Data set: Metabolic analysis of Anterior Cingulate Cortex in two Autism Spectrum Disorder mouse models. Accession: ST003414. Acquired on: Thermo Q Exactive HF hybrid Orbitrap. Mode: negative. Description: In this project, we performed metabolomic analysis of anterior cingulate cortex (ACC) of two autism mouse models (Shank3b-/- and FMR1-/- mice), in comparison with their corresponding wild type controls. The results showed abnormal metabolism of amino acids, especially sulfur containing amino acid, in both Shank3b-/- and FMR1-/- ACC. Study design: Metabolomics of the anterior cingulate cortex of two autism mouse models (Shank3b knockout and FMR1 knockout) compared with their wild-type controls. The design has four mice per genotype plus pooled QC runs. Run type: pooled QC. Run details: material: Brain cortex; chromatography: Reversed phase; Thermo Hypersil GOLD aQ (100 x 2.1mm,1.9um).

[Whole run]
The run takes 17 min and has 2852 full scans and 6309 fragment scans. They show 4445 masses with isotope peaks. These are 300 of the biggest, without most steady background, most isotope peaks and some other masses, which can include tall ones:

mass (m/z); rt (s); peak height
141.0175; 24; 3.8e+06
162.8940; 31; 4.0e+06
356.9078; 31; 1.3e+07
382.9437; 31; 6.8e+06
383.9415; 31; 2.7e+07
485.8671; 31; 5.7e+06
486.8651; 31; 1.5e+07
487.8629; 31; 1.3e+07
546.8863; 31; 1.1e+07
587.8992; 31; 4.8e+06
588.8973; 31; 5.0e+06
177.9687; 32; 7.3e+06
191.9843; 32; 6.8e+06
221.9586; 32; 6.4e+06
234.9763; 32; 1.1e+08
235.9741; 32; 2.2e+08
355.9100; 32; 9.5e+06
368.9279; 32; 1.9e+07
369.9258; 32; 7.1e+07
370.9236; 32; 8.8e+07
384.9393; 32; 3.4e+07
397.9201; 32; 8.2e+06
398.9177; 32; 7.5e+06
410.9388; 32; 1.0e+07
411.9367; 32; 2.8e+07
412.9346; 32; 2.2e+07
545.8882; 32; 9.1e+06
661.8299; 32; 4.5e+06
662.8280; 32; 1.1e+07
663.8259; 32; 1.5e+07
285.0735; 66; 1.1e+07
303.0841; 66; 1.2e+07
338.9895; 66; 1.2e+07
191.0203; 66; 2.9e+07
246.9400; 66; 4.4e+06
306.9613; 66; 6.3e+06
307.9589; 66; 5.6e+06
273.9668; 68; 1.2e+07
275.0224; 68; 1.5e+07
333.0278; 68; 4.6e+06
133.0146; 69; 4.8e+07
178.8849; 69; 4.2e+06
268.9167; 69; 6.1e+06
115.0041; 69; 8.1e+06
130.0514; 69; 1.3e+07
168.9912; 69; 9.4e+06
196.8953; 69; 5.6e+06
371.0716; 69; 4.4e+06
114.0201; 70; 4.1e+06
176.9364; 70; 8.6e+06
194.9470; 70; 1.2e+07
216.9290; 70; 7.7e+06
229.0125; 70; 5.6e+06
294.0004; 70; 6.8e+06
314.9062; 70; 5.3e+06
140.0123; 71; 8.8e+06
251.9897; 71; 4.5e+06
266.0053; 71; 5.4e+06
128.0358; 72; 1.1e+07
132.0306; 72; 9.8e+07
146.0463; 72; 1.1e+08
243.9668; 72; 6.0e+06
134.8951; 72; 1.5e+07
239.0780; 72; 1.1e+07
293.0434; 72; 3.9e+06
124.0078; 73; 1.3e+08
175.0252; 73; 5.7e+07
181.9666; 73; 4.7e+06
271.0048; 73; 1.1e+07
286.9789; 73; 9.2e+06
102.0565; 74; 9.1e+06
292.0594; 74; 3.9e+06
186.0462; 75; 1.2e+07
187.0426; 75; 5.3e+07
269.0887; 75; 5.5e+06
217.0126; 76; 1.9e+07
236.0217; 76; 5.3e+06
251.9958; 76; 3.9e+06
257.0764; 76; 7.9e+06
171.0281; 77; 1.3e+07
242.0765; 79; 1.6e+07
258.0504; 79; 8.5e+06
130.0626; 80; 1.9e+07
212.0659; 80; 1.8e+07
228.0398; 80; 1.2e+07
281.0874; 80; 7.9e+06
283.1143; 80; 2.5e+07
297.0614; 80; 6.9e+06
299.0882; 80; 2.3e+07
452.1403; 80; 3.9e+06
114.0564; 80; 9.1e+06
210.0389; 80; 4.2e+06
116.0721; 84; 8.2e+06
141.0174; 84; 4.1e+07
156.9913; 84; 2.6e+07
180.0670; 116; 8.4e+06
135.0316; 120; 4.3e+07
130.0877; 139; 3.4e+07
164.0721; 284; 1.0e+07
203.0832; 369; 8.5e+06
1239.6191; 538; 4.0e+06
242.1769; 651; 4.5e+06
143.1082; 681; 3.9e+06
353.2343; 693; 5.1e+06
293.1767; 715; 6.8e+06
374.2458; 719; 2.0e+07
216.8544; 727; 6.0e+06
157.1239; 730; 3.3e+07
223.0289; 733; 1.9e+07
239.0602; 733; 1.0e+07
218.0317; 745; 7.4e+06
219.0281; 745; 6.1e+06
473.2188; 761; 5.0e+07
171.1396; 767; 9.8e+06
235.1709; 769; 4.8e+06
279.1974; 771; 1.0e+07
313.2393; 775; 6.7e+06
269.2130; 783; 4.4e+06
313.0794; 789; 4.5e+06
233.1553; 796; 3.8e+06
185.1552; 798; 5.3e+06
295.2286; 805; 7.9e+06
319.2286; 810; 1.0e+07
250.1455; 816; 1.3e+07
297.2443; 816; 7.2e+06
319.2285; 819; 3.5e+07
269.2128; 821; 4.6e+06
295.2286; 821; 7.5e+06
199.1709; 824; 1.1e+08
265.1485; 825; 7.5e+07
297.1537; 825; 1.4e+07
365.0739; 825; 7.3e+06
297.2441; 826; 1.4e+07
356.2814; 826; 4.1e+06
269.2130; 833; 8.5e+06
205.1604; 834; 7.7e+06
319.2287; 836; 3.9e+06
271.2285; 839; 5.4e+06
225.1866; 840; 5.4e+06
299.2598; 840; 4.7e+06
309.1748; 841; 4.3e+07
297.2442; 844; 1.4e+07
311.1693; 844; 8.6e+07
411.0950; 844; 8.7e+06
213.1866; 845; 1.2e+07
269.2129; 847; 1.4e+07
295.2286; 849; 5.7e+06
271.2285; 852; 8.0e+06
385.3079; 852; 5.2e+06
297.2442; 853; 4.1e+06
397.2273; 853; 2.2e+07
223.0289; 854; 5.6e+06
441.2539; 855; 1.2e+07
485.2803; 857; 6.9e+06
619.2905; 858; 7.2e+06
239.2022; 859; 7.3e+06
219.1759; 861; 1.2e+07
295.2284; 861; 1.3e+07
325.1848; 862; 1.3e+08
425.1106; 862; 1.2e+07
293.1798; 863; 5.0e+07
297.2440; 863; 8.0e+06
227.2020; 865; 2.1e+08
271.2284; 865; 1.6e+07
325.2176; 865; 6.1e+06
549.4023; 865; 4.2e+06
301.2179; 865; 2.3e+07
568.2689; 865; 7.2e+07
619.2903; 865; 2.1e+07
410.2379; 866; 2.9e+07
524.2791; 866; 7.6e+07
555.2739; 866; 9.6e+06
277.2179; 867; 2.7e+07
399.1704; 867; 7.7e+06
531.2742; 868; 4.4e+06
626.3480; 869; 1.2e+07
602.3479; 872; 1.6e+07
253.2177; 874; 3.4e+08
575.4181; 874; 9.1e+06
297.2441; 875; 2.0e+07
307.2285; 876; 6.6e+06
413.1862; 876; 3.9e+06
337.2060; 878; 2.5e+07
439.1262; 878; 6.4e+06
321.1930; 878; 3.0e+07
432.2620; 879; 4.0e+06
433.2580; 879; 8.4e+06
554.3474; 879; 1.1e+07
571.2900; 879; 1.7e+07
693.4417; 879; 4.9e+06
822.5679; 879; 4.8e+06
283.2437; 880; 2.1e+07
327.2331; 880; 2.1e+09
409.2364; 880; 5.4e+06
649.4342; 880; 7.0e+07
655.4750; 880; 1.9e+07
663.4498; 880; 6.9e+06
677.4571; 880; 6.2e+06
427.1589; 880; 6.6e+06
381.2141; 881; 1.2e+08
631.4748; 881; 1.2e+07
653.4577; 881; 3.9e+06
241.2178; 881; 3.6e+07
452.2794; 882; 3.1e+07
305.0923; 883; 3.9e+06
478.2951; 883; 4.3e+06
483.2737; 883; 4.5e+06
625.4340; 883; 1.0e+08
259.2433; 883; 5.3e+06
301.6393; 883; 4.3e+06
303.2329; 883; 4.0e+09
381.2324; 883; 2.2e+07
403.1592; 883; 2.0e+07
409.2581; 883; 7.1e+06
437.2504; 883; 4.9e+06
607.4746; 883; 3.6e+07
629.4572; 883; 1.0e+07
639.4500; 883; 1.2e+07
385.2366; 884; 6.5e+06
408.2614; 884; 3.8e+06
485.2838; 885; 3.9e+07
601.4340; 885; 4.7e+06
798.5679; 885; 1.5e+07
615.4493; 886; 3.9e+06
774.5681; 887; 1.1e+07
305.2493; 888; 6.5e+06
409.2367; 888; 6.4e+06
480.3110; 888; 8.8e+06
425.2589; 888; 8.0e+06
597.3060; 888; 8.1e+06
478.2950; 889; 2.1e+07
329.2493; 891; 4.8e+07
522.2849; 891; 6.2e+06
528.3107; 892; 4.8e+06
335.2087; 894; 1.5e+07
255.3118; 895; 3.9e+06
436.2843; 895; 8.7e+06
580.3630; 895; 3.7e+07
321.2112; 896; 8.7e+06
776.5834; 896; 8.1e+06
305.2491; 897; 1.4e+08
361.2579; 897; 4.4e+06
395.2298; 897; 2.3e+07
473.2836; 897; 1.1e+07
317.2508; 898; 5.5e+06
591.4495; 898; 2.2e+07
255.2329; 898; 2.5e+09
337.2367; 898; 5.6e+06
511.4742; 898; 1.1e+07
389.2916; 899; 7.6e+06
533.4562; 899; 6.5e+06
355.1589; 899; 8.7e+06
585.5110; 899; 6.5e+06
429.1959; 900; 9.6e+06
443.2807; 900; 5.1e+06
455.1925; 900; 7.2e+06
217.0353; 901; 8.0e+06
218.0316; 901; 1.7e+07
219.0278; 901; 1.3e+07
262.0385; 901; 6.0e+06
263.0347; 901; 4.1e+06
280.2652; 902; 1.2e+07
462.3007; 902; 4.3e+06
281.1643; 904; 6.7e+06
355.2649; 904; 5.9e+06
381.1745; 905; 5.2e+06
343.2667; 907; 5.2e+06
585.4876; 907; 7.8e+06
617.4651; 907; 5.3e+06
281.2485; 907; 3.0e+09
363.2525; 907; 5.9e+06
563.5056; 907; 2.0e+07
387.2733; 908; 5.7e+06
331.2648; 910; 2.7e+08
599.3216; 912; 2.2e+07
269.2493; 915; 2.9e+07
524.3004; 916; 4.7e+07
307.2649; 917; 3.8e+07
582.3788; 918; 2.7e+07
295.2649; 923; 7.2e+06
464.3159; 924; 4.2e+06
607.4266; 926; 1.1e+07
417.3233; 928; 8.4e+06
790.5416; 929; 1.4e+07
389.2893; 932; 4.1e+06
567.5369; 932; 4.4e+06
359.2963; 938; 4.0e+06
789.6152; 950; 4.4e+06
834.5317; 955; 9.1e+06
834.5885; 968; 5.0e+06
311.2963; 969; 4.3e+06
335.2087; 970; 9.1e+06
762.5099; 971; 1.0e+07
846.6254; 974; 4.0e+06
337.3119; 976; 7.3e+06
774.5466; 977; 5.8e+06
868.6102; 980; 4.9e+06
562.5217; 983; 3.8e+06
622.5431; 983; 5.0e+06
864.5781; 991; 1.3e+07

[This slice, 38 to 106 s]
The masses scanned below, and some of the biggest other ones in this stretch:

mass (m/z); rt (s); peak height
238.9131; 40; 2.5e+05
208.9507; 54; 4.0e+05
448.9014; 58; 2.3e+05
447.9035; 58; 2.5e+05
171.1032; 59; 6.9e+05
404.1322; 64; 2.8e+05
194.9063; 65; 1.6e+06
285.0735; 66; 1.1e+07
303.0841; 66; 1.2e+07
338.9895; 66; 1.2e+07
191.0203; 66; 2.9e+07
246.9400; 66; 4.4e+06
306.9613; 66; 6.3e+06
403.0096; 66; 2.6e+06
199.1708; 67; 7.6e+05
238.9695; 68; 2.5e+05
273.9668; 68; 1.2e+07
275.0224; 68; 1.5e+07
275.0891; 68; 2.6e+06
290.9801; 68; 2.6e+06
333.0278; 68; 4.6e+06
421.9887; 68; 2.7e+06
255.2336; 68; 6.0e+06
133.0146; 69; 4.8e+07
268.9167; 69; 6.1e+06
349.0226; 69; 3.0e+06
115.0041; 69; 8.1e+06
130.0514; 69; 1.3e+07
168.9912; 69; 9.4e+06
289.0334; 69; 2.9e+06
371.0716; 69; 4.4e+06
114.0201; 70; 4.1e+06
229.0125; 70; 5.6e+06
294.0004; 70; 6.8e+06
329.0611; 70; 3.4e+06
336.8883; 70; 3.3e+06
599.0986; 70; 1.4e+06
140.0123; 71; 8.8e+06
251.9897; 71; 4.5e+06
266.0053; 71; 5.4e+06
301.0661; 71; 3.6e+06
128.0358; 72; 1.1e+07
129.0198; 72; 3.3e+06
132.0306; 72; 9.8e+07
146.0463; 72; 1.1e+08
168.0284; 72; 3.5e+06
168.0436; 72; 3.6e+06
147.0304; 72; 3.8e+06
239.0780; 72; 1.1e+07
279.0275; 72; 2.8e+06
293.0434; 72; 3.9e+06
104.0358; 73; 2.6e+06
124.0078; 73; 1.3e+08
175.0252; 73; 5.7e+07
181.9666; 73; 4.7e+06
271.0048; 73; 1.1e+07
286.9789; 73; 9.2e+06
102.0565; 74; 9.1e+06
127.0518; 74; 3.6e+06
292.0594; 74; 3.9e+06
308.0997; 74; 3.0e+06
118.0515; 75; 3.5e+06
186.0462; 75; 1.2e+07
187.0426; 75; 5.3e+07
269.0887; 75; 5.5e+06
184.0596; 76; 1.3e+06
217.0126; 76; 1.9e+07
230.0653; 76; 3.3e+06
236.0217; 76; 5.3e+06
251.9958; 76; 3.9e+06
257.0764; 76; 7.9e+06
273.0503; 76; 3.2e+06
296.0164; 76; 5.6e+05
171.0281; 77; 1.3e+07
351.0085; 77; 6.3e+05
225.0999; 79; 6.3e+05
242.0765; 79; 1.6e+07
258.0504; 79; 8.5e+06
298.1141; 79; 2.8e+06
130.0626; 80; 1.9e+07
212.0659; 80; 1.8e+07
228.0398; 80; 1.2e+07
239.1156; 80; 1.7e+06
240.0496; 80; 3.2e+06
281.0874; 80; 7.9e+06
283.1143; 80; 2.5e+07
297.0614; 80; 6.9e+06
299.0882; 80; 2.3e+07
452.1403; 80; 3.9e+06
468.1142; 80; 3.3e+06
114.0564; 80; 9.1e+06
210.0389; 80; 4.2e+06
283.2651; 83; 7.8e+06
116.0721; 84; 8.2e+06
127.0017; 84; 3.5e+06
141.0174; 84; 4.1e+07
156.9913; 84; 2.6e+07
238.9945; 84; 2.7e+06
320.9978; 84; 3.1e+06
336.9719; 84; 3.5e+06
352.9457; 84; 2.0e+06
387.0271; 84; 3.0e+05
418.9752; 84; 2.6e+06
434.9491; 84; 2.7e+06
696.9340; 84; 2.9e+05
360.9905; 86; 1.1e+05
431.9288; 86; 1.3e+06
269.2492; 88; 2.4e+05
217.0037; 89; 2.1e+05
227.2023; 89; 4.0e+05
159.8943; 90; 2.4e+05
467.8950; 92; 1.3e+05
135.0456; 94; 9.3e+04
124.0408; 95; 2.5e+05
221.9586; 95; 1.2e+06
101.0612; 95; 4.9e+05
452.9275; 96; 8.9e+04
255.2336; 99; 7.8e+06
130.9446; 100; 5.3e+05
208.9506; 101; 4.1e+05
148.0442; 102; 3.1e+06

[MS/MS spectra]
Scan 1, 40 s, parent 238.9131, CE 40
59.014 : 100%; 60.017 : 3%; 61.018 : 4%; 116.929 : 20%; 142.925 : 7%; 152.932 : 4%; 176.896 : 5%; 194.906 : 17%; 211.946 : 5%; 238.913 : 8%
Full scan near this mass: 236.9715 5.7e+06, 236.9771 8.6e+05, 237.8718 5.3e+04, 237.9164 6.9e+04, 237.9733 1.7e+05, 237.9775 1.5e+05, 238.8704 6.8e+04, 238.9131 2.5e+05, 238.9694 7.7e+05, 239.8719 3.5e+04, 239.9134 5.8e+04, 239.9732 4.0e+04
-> Reads as inorganic or metal-containing ion. The spectrum may be mixed.

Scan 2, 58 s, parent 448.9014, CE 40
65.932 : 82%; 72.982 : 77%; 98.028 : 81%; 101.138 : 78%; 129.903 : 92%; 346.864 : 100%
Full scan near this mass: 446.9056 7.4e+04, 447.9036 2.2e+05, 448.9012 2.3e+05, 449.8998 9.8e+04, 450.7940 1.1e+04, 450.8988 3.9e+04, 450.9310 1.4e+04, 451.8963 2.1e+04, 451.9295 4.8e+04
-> Reads as inorganic or metal-containing ion.

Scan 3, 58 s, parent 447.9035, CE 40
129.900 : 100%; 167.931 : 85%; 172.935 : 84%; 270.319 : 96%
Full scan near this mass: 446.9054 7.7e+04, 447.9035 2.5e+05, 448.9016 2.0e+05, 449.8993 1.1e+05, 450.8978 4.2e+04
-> Reads as inorganic or metal-containing ion.

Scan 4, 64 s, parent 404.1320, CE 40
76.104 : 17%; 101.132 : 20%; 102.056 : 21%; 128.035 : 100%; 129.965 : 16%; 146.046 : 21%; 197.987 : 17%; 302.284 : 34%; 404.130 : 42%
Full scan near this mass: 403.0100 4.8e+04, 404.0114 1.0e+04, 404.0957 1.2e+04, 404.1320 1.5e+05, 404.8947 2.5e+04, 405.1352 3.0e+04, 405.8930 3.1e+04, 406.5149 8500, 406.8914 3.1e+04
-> Likely formula C15H23N3O10 ([M-H]-, ion C15H22N3O10-). A better scan would help confirm this.
Structure candidates for C15H23N3O10 [M-H]-, most likely first: 23% H-Glu-Glu-Glu-OH, NC(CCC(=O)O)C(=O)NC(CCC(=O)O)C(=O)NC(CCC(=O)O)C(=O)O; 16% H-gamma-Glu-gamma-Glu-Glu-OH, NC(CCC(=O)NC(CCC(=O)NC(CCC(=O)O)C(=O)O)C(=O)O)C(=O)O; 8% NC(CCC(=O)NC(CCC(=O)O)C(=O)NC(CCC(=O)O)C(=O)O)C(=O)O; 3% NC(CCC(=O)O)C(=O)NC(CCC(=O)NC(CCC(=O)O)C(=O)O)C(=O)O; 3% NC(CCC(=O)O)C(=O)OC(=O)CCC(N)C(=O)OC(=O)C(N)CCC(=O)O; 47% other
Assigned peaks: 102.056 = C4H8NO2-; 128.035 = C5H6NO3-; 146.046 = C5H8NO4-; 404.130 = C15H22N3O10- precursor

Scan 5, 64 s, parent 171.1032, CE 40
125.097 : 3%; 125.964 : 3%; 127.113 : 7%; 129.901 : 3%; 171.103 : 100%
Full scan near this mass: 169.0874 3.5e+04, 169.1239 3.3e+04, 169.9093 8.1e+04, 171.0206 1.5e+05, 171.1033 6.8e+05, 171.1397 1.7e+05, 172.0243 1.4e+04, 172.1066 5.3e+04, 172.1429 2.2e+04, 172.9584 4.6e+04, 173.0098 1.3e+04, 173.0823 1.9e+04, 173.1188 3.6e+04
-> Composition C9H15O3-; not identified further.

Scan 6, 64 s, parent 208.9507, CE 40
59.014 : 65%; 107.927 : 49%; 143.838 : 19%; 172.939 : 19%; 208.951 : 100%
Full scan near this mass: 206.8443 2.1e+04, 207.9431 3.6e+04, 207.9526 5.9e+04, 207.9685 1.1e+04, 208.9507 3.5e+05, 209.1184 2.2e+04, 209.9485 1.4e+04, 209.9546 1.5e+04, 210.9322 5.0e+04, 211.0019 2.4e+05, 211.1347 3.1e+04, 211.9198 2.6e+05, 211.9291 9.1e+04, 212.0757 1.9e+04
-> Reads as inorganic or metal-containing ion.

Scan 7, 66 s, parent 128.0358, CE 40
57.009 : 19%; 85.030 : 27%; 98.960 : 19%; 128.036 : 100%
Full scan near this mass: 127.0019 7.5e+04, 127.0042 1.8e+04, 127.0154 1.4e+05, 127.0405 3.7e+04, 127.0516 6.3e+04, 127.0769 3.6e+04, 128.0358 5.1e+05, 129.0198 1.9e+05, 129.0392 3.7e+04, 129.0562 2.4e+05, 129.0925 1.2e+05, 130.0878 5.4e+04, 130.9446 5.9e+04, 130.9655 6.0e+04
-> Composition C5H6NO3-; not identified further.

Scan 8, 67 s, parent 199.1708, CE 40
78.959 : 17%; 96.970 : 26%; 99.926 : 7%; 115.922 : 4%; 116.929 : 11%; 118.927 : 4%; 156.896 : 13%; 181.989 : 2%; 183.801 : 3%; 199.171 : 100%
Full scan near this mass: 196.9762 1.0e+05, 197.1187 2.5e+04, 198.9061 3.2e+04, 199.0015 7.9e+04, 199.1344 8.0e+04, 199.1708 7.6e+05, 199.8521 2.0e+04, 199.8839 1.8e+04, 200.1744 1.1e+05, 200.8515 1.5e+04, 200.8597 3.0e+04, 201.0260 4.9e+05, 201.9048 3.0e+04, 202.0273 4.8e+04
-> Composition C12H23O2-; not identified further.

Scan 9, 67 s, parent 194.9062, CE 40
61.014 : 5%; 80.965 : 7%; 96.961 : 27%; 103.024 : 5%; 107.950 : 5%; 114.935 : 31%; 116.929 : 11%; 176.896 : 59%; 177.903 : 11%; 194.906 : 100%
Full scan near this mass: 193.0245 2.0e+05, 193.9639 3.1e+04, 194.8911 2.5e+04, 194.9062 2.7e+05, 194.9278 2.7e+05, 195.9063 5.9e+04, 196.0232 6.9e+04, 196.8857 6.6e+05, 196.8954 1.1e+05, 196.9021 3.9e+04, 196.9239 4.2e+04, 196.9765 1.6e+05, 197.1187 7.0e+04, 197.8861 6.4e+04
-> Reads as inorganic or metal-containing ion. The spectrum may be mixed.

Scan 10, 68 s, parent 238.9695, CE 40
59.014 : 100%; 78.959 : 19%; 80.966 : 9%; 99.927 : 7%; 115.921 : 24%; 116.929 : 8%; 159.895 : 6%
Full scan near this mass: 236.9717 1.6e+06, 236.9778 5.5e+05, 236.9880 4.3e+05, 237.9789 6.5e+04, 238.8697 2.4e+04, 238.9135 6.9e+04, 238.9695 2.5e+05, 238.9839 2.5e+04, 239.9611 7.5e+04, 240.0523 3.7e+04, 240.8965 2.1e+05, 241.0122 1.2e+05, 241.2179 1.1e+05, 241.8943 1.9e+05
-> Tentative formulas, best first: C9H4ClN2O2S-, score 0.27.

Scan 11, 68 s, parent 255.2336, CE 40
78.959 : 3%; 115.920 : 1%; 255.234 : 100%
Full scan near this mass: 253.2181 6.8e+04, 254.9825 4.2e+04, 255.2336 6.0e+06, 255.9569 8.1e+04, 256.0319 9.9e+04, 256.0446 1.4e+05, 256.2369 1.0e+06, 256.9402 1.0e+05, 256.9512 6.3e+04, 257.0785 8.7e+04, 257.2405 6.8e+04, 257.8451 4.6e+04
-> Ion formula probably C16H31O2-. A better scan would help confirm this.

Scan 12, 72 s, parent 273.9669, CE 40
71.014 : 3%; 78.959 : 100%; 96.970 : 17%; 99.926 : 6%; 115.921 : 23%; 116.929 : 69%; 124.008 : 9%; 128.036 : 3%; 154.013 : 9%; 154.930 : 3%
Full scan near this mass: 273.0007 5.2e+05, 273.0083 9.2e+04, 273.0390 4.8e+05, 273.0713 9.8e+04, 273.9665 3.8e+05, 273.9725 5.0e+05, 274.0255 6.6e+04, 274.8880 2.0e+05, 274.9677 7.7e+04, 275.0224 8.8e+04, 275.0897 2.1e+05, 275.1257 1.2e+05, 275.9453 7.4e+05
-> Reads as inorganic or metal-containing ion. The spectrum may be mixed.

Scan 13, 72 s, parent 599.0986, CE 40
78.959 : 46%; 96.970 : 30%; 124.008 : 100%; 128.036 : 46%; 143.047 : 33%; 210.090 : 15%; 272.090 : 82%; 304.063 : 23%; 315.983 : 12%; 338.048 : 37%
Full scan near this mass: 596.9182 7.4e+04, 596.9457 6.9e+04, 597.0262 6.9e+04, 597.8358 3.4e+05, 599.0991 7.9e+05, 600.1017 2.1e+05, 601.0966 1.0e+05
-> No confident match or formula.

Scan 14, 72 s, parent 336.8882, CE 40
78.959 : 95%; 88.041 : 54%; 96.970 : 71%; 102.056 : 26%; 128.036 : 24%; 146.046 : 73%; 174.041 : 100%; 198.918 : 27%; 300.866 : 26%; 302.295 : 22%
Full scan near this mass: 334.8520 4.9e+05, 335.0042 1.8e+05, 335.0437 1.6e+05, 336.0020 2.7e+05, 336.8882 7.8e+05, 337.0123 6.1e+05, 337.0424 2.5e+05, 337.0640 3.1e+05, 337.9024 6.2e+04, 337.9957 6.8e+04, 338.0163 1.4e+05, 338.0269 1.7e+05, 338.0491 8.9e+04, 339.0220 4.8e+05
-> No confident match or formula. The spectrum may be mixed.

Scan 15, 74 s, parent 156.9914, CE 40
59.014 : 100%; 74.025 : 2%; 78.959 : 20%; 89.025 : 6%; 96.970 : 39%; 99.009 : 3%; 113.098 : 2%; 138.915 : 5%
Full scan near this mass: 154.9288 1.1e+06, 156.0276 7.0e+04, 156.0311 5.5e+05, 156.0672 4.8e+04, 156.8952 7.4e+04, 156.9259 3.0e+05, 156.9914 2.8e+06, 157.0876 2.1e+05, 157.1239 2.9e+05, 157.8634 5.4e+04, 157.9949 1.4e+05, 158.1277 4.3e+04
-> Losses from the precursor: C2H4O2 to 96.970, H3PO4 to 59.014.

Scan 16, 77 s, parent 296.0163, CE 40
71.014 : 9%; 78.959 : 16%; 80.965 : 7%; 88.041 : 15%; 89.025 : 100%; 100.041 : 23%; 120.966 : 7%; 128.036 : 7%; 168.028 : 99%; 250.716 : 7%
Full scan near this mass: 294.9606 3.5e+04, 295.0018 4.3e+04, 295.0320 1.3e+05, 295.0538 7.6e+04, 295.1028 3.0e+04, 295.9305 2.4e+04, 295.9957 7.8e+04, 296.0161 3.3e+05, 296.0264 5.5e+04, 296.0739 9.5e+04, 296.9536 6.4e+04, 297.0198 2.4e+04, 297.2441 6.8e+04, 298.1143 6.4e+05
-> Not annotated.

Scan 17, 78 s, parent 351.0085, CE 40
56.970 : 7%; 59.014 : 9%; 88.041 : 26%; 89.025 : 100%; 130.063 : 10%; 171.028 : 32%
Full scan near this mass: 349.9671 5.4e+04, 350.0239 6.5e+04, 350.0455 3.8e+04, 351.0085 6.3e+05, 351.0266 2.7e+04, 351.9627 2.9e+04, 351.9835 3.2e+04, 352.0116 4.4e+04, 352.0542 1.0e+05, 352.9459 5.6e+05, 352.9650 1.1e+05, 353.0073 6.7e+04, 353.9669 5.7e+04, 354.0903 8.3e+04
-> Unknown.

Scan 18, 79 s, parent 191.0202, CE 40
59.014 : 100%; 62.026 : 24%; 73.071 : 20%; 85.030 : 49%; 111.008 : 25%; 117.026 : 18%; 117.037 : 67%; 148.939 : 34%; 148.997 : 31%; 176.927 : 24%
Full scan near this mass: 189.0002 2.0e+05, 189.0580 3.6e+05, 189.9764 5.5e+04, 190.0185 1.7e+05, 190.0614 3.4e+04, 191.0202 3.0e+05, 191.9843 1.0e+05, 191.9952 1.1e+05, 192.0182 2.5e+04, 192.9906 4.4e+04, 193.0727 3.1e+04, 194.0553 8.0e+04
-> Composition C6H7O7-; not identified further. Some main peaks are unassigned, so the spectrum may be mixed.

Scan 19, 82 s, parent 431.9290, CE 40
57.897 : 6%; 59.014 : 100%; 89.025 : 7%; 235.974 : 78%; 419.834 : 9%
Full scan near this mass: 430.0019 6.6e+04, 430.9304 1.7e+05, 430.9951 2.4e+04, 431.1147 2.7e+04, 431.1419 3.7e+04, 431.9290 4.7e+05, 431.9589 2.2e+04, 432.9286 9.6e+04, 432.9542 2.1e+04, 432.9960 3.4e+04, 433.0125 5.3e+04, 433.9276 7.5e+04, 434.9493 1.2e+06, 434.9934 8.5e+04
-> Not annotated.

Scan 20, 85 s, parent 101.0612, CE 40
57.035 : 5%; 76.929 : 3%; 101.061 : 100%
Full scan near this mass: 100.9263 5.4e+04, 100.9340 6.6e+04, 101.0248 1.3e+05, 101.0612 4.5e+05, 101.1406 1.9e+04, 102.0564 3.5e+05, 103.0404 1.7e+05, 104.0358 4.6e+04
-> Likely formula C5H10O2 ([M-H]-, ion C5H9O2-). A better scan would help confirm this.
Structure candidates for C5H10O2 [M-H]-, most likely first: 29% isovalerate, CC(C)CC(=O)O; 9% 2-methylbutanoate, CCC(C)C(=O)O; 3% 2-(hydroxymethyl)-2-methylcyclopropan-1-ol, CC1(CO)CC1O; 59% other
Assigned peaks: 57.035 = C3H5O- (C2H4O lost); 101.061 = C5H9O2- precursor

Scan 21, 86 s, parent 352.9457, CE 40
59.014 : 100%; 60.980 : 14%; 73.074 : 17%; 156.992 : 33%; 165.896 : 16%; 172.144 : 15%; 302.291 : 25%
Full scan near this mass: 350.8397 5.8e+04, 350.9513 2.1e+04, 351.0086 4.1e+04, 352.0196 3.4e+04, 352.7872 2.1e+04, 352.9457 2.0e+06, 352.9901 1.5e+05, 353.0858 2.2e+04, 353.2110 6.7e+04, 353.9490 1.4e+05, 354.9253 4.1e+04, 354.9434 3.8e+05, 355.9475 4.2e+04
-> Likely salt cluster ion: C6H12O10PK2-. A better scan would help confirm this.

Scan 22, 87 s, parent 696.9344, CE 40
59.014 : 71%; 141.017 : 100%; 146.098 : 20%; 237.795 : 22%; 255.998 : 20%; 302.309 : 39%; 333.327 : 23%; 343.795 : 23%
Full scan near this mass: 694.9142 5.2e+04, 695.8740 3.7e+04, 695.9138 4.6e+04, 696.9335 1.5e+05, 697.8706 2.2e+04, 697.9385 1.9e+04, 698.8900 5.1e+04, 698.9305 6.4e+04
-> No annotation.

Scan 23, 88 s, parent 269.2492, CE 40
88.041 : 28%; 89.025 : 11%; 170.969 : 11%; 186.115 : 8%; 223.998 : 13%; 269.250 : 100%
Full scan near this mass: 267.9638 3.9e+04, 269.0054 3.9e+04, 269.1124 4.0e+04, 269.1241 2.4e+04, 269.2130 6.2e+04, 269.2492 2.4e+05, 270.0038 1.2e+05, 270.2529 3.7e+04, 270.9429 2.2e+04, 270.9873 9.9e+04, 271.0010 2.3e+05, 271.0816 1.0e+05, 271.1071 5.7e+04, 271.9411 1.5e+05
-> Composition C17H33O2-; not identified further.

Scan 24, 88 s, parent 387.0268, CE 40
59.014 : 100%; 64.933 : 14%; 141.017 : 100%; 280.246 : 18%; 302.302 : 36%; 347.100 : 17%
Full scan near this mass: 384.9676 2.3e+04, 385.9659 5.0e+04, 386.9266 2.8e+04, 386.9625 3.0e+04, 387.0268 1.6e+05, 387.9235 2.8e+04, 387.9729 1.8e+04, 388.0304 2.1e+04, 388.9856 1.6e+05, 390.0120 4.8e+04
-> Likely salt cluster ion: C10H15O10Na4-.

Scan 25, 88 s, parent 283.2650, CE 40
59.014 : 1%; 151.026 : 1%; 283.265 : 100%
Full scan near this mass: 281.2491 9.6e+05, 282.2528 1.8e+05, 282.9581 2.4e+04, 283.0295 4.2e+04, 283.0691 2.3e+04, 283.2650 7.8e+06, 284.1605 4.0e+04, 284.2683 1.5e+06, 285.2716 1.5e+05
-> Likely formula C18H36O2 ([M-H]-, ion C18H35O2-). A better scan would help confirm this.
Assigned peaks: 59.014 = C2H3O2-; 283.265 = C18H35O2- precursor

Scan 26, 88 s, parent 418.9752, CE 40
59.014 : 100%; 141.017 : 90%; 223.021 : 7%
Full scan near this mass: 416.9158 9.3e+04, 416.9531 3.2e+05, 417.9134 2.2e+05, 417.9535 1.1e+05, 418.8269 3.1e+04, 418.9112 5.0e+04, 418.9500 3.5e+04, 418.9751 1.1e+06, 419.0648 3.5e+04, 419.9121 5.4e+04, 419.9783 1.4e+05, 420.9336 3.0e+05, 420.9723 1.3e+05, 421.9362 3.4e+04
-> Likely salt cluster ion: C10H15O10Na2K2-.

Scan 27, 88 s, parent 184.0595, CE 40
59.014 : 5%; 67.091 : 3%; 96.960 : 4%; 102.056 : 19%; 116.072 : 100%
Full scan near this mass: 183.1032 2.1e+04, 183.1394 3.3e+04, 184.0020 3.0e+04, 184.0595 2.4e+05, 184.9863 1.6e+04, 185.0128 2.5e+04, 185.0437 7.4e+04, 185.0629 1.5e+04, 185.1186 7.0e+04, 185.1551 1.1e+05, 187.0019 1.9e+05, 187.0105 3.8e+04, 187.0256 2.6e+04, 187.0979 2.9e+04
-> Ion formula probably C6H11NNaO4-. This ion alone may not settle the call.
Assigned peaks: 59.014 = C2H3O2- (C4H8NNaO2 lost); 102.056 = C4H8NO2- (C2H3NaO2 lost); 116.072 = C5H10NO2- (CHNaO2 lost)

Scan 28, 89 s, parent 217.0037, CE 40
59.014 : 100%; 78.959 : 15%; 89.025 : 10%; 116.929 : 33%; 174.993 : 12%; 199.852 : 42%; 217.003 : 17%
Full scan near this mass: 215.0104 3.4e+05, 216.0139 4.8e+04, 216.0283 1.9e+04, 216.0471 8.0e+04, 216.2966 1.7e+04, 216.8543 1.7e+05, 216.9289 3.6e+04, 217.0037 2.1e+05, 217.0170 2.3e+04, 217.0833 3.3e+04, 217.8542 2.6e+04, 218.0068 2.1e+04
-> Unassigned. The spectrum may be mixed.

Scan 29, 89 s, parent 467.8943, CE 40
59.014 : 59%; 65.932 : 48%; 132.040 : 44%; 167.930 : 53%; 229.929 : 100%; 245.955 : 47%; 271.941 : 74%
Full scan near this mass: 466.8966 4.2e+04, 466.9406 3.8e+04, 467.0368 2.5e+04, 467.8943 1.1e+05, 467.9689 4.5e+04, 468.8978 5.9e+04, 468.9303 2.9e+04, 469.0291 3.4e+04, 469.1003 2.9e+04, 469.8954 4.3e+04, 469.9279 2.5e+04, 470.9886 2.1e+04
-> Reads as inorganic or metal-containing ion.

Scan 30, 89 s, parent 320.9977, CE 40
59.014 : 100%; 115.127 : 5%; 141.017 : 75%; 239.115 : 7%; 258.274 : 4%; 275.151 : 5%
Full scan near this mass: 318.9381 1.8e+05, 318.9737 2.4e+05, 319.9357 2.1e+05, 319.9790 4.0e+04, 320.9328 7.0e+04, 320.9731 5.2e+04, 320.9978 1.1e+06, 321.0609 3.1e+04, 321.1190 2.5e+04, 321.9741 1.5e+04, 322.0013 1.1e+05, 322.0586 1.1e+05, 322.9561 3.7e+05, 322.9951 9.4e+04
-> Likely salt cluster ion: C6H12O10PNa2-.

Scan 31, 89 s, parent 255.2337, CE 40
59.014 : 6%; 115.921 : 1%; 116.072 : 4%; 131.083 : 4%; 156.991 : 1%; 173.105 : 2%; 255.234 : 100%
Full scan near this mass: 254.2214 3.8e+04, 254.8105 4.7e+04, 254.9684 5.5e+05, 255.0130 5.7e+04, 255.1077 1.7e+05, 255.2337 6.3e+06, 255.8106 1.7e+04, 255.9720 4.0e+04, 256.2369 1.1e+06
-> Likely formula C16H32O2 ([M-H]-, ion C16H31O2-).

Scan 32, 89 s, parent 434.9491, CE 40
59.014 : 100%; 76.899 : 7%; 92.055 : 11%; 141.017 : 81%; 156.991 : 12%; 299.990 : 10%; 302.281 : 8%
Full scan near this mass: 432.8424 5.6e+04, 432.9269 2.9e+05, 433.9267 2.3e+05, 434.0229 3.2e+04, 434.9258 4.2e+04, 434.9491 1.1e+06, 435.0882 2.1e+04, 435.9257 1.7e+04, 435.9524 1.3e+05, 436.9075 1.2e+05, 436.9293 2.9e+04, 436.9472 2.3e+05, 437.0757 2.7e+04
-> Likely salt cluster ion: C8H15O12PNaK2-.

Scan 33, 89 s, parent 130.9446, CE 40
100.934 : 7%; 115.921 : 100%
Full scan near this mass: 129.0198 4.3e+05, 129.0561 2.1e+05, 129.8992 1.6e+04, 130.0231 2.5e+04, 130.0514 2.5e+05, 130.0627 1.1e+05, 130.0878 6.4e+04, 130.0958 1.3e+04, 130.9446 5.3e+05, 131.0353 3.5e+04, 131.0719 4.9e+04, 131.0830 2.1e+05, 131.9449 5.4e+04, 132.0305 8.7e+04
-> Reads as inorganic or metal-containing ion.

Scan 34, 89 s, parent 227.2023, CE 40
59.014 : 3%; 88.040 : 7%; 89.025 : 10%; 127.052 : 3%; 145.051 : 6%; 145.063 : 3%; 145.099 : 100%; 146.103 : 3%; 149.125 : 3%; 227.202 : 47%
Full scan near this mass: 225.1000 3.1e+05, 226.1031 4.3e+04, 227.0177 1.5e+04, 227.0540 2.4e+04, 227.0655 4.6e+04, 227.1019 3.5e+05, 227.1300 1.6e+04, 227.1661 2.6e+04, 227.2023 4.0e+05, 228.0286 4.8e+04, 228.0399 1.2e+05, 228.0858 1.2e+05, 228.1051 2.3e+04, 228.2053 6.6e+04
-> Composition C14H27O2-; not identified further. Some main peaks are unassigned, so the spectrum may be mixed. The spectrum may be mixed.

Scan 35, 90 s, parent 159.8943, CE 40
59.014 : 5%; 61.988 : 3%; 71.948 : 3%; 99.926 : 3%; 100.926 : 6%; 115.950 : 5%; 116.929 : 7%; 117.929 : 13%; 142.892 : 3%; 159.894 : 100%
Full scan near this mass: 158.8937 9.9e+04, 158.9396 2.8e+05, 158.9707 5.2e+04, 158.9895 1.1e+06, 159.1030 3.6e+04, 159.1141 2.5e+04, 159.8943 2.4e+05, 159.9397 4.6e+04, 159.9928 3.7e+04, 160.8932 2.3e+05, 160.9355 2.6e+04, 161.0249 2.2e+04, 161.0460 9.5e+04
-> Reads as inorganic or metal-containing ion.

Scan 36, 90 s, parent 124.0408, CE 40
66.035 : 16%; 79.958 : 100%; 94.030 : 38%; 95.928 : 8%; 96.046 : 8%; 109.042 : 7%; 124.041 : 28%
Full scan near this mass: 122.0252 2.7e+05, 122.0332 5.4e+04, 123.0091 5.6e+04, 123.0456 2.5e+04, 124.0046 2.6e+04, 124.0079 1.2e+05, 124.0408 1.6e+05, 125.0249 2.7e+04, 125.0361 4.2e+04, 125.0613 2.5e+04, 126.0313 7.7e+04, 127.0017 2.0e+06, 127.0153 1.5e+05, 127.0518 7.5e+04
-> Composition C6H6NO2-; not identified further. A better scan would help confirm this.

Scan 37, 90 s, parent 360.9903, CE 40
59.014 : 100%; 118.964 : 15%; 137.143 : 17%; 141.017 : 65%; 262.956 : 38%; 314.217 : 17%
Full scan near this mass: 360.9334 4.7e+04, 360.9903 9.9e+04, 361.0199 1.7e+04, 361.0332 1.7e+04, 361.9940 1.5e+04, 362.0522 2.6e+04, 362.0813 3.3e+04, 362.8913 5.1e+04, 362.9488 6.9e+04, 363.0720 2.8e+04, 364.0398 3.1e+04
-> Likely salt cluster ion: C6H13O11PNa3-.

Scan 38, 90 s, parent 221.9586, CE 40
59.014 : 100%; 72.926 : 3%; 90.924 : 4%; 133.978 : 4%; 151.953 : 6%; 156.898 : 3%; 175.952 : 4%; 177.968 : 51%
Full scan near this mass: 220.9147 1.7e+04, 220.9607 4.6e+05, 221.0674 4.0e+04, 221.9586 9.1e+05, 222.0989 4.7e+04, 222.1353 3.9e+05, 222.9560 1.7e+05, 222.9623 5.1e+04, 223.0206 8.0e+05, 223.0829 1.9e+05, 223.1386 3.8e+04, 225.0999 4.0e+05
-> Losses from the precursor: CO2 to 177.968.

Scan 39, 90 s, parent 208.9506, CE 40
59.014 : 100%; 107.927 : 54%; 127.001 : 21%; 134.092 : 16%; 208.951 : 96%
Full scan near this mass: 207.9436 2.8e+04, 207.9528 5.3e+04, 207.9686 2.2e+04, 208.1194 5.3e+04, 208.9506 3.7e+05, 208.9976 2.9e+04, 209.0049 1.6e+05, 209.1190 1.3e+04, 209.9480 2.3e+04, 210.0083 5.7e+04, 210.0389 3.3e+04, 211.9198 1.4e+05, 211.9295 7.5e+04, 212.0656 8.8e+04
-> Reads as inorganic or metal-containing ion. A better scan would help confirm this.

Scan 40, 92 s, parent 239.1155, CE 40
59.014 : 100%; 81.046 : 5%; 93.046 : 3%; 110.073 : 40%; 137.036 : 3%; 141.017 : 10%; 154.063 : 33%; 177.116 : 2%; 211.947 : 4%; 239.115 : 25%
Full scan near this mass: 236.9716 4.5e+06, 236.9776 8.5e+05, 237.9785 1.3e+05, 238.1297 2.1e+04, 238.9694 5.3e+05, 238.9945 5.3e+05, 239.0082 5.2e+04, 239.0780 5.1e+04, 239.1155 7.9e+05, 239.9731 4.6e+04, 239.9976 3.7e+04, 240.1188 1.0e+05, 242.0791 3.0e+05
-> Likely formula C10H16N4O3 ([M-H]-, ion C10H15N4O3-).
Structure candidates for C10H16N4O3 [M-H]-, most likely first: 24% Homocarnosine, NCCCC(=O)NC(Cc1cnc[nH]1)C(=O)O; 3% 2-(2-aminobutanoylamino)-3-(1H-imidazol-5-yl)propanoic acid, CCC(N)C(=O)NC(Cc1cnc[nH]1)C(=O)O; 73% other
Assigned peaks: 59.014 = C2H3O2- (C8H12N4O lost); 81.046 = C4H5N2- (C6H10N2O3 lost); 110.073 = C5H8N3- (C5H7NO3 lost); 154.063 = C6H8N3O2- (C4H7NO lost); 239.115 = C10H15N4O3- precursor

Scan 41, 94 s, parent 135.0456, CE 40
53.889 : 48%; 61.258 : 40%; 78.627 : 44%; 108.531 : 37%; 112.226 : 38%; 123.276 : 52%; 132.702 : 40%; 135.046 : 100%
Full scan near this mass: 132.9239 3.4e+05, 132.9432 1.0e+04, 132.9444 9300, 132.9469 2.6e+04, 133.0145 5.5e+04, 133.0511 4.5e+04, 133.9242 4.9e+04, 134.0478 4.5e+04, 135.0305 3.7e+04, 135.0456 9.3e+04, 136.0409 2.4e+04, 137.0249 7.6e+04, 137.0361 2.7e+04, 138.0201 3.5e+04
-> Ion formula probably C8H7O2-. A better scan would help confirm this. Some main peaks are unassigned, so the spectrum may be mixed.

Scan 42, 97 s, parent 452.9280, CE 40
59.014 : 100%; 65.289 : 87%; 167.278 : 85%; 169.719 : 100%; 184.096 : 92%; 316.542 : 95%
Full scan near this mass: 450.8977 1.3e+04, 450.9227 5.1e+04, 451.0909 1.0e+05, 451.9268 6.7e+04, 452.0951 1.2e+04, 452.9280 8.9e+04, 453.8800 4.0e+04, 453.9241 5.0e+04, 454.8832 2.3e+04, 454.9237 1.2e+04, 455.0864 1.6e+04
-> Ion formula probably C20H9Cl4O4-. A better scan would help confirm this. Some main peaks are unassigned, so the spectrum may be mixed.

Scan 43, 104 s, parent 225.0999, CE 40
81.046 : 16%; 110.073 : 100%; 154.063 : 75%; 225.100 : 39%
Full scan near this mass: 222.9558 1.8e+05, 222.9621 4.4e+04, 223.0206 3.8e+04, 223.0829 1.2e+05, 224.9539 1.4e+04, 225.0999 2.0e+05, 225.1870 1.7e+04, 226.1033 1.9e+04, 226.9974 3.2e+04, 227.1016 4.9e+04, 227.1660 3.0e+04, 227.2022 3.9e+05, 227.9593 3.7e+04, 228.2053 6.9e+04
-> Likely formula C9H14N4O3 ([M-H]-, ion C9H13N4O3-).
Structure candidates for C9H14N4O3 [M-H]-, most likely first: 14% Carnosine, NCCC(=O)NC(Cc1cnc[nH]1)C(=O)O; 8% Alanylhistidine, CC(N)C(=O)NC(Cc1cnc[nH]1)C(=O)O; 78% other
Assigned peaks: 81.046 = C4H5N2- (C5H8N2O3 lost); 110.073 = C5H8N3- (C4H5NO3 lost); 154.063 = C6H8N3O2- (C3H5NO lost); 225.100 = C9H13N4O3- precursor

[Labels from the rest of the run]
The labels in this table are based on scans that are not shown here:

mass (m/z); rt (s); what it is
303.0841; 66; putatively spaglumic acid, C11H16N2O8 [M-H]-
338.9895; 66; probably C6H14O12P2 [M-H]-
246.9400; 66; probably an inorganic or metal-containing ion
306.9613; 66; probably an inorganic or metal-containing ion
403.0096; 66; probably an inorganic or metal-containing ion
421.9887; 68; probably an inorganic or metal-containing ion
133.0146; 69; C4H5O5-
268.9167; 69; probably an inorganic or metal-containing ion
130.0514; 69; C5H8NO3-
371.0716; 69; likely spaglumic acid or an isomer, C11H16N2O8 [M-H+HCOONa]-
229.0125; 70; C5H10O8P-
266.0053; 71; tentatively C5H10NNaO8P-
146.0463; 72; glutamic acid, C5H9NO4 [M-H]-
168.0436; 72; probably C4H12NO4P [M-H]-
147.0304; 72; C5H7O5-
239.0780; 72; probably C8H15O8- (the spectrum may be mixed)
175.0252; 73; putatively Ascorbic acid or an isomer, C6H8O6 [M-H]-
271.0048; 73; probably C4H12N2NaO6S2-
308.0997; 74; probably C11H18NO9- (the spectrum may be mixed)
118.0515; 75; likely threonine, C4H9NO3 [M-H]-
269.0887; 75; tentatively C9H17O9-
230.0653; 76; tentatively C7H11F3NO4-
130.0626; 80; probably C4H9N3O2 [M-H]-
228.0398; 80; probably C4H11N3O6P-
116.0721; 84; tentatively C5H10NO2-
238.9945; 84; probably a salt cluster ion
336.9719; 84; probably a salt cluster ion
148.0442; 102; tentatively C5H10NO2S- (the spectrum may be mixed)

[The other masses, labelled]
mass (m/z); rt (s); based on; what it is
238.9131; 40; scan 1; probably an inorganic or metal-containing ion
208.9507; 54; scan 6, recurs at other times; probably an inorganic or metal-containing ion (perhaps background, or a peak's tail)
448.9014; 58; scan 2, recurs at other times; probably an inorganic or metal-containing ion (perhaps background, or a peak's tail)
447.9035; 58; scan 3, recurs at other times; probably an inorganic or metal-containing ion (perhaps background, or a peak's tail)
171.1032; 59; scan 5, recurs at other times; probably C9H15O3- (perhaps background, or a peak's tail)
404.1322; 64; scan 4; probably C15H23N3O10 [M-H]-
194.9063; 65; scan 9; probably an inorganic or metal-containing ion
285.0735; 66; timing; probably [M-H-H2O]- of the molecule that gives 303.0841 (putatively spaglumic acid)
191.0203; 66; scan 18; probably C6H7O7- (the spectrum may be mixed)
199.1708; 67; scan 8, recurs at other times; probably C12H23O2- (perhaps background, or a peak's tail)
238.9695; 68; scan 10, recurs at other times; unassigned (perhaps background, or a peak's tail)
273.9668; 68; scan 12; probably an inorganic or metal-containing ion
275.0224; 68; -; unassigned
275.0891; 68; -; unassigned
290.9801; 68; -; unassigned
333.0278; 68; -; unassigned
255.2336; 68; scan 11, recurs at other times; tentatively C16H31O2- (perhaps background, or a peak's tail)
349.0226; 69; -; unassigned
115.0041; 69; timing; probably [M-H-H2O]- of the molecule that gives 133.0146 (C4H6O5)
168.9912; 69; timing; probably [M+Cl]- of the molecule that gives 133.0146 (C4H6O5)
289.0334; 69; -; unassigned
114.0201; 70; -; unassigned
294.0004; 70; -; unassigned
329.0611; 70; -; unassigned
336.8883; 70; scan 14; unassigned
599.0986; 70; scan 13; unassigned
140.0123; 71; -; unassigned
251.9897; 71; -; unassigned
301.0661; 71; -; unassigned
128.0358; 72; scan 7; probably C5H6NO3-
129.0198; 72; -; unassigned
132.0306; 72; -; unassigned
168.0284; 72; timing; probably [M+Na-2H]- of the molecule that gives 146.0463 (glutamic acid)
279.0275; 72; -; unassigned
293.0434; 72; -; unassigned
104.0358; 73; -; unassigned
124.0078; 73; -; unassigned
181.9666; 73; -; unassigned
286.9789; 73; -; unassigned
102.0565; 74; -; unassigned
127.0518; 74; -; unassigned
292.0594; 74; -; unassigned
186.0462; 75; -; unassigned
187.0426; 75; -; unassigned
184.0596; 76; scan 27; tentatively C6H11NNaO4-
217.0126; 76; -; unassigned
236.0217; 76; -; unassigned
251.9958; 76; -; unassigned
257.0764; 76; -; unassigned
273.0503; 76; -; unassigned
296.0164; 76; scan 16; unassigned
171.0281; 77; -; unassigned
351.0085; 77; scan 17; unassigned
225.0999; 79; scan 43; probably C9H14N4O3 [M-H]-
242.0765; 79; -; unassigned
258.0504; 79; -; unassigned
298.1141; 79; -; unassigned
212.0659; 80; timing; probably [M-H+CH3COONa]- of the molecule that gives 130.0626 (C4H9N3O2)
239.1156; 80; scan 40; probably C10H16N4O3 [M-H]-
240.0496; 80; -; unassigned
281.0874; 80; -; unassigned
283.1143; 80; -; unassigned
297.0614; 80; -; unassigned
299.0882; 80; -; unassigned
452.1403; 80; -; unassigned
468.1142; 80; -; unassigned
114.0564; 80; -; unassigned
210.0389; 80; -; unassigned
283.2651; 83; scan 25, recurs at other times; probably C18H36O2 [M-H]- (perhaps background, or a peak's tail)
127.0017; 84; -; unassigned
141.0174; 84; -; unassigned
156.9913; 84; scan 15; unassigned
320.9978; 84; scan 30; probably a salt cluster ion
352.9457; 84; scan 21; probably a salt cluster ion
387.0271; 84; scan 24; probably a salt cluster ion
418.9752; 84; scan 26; probably a salt cluster ion
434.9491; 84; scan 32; probably a salt cluster ion
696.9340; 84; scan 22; unassigned
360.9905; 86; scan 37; probably a salt cluster ion
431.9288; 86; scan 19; unassigned
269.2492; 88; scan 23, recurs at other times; probably C17H33O2- (perhaps background, or a peak's tail)
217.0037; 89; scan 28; unassigned
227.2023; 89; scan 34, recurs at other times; probably C14H27O2- (the spectrum may be mixed) (perhaps background, or a peak's tail)
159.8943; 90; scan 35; probably an inorganic or metal-containing ion
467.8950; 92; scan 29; probably an inorganic or metal-containing ion
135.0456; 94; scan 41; tentatively C8H7O2- (the spectrum may be mixed)
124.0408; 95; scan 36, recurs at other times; probably C6H6NO2- (perhaps background, or a peak's tail)
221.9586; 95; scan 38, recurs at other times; unassigned (perhaps background, or a peak's tail)
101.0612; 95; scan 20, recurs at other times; probably C5H10O2 [M-H]- (perhaps background, or a peak's tail)
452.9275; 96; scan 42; tentatively C20H9Cl4O4- (the spectrum may be mixed)
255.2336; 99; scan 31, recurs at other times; probably C16H32O2 [M-H]- (perhaps background, or a peak's tail)
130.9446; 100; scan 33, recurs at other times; probably an inorganic or metal-containing ion (perhaps background, or a peak's tail)
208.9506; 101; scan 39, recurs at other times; probably an inorganic or metal-containing ion (perhaps background, or a peak's tail)

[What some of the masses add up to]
- At 66 s, 2 masses probably come from one molecule, putatively spaglumic acid (C11H16N2O8): 303.0841 [M-H]- and 285.0735 [M-H-H2O]-.
- At 69 s, 3 masses probably come from one molecule, C4H6O5: 133.0146 [M-H]-, 168.9912 [M+Cl]- and 115.0041 [M-H-H2O]-.
- At 72 s, 2 masses probably come from one molecule, glutamic acid (C5H9NO4): 146.0463 [M-H]- and 168.0284 [M+Na-2H]-.
- At 80 s, 2 masses probably come from one molecule, C4H9N3O2: 130.0626 [M-H]- and 212.0659 [M-H+CH3COONa]-.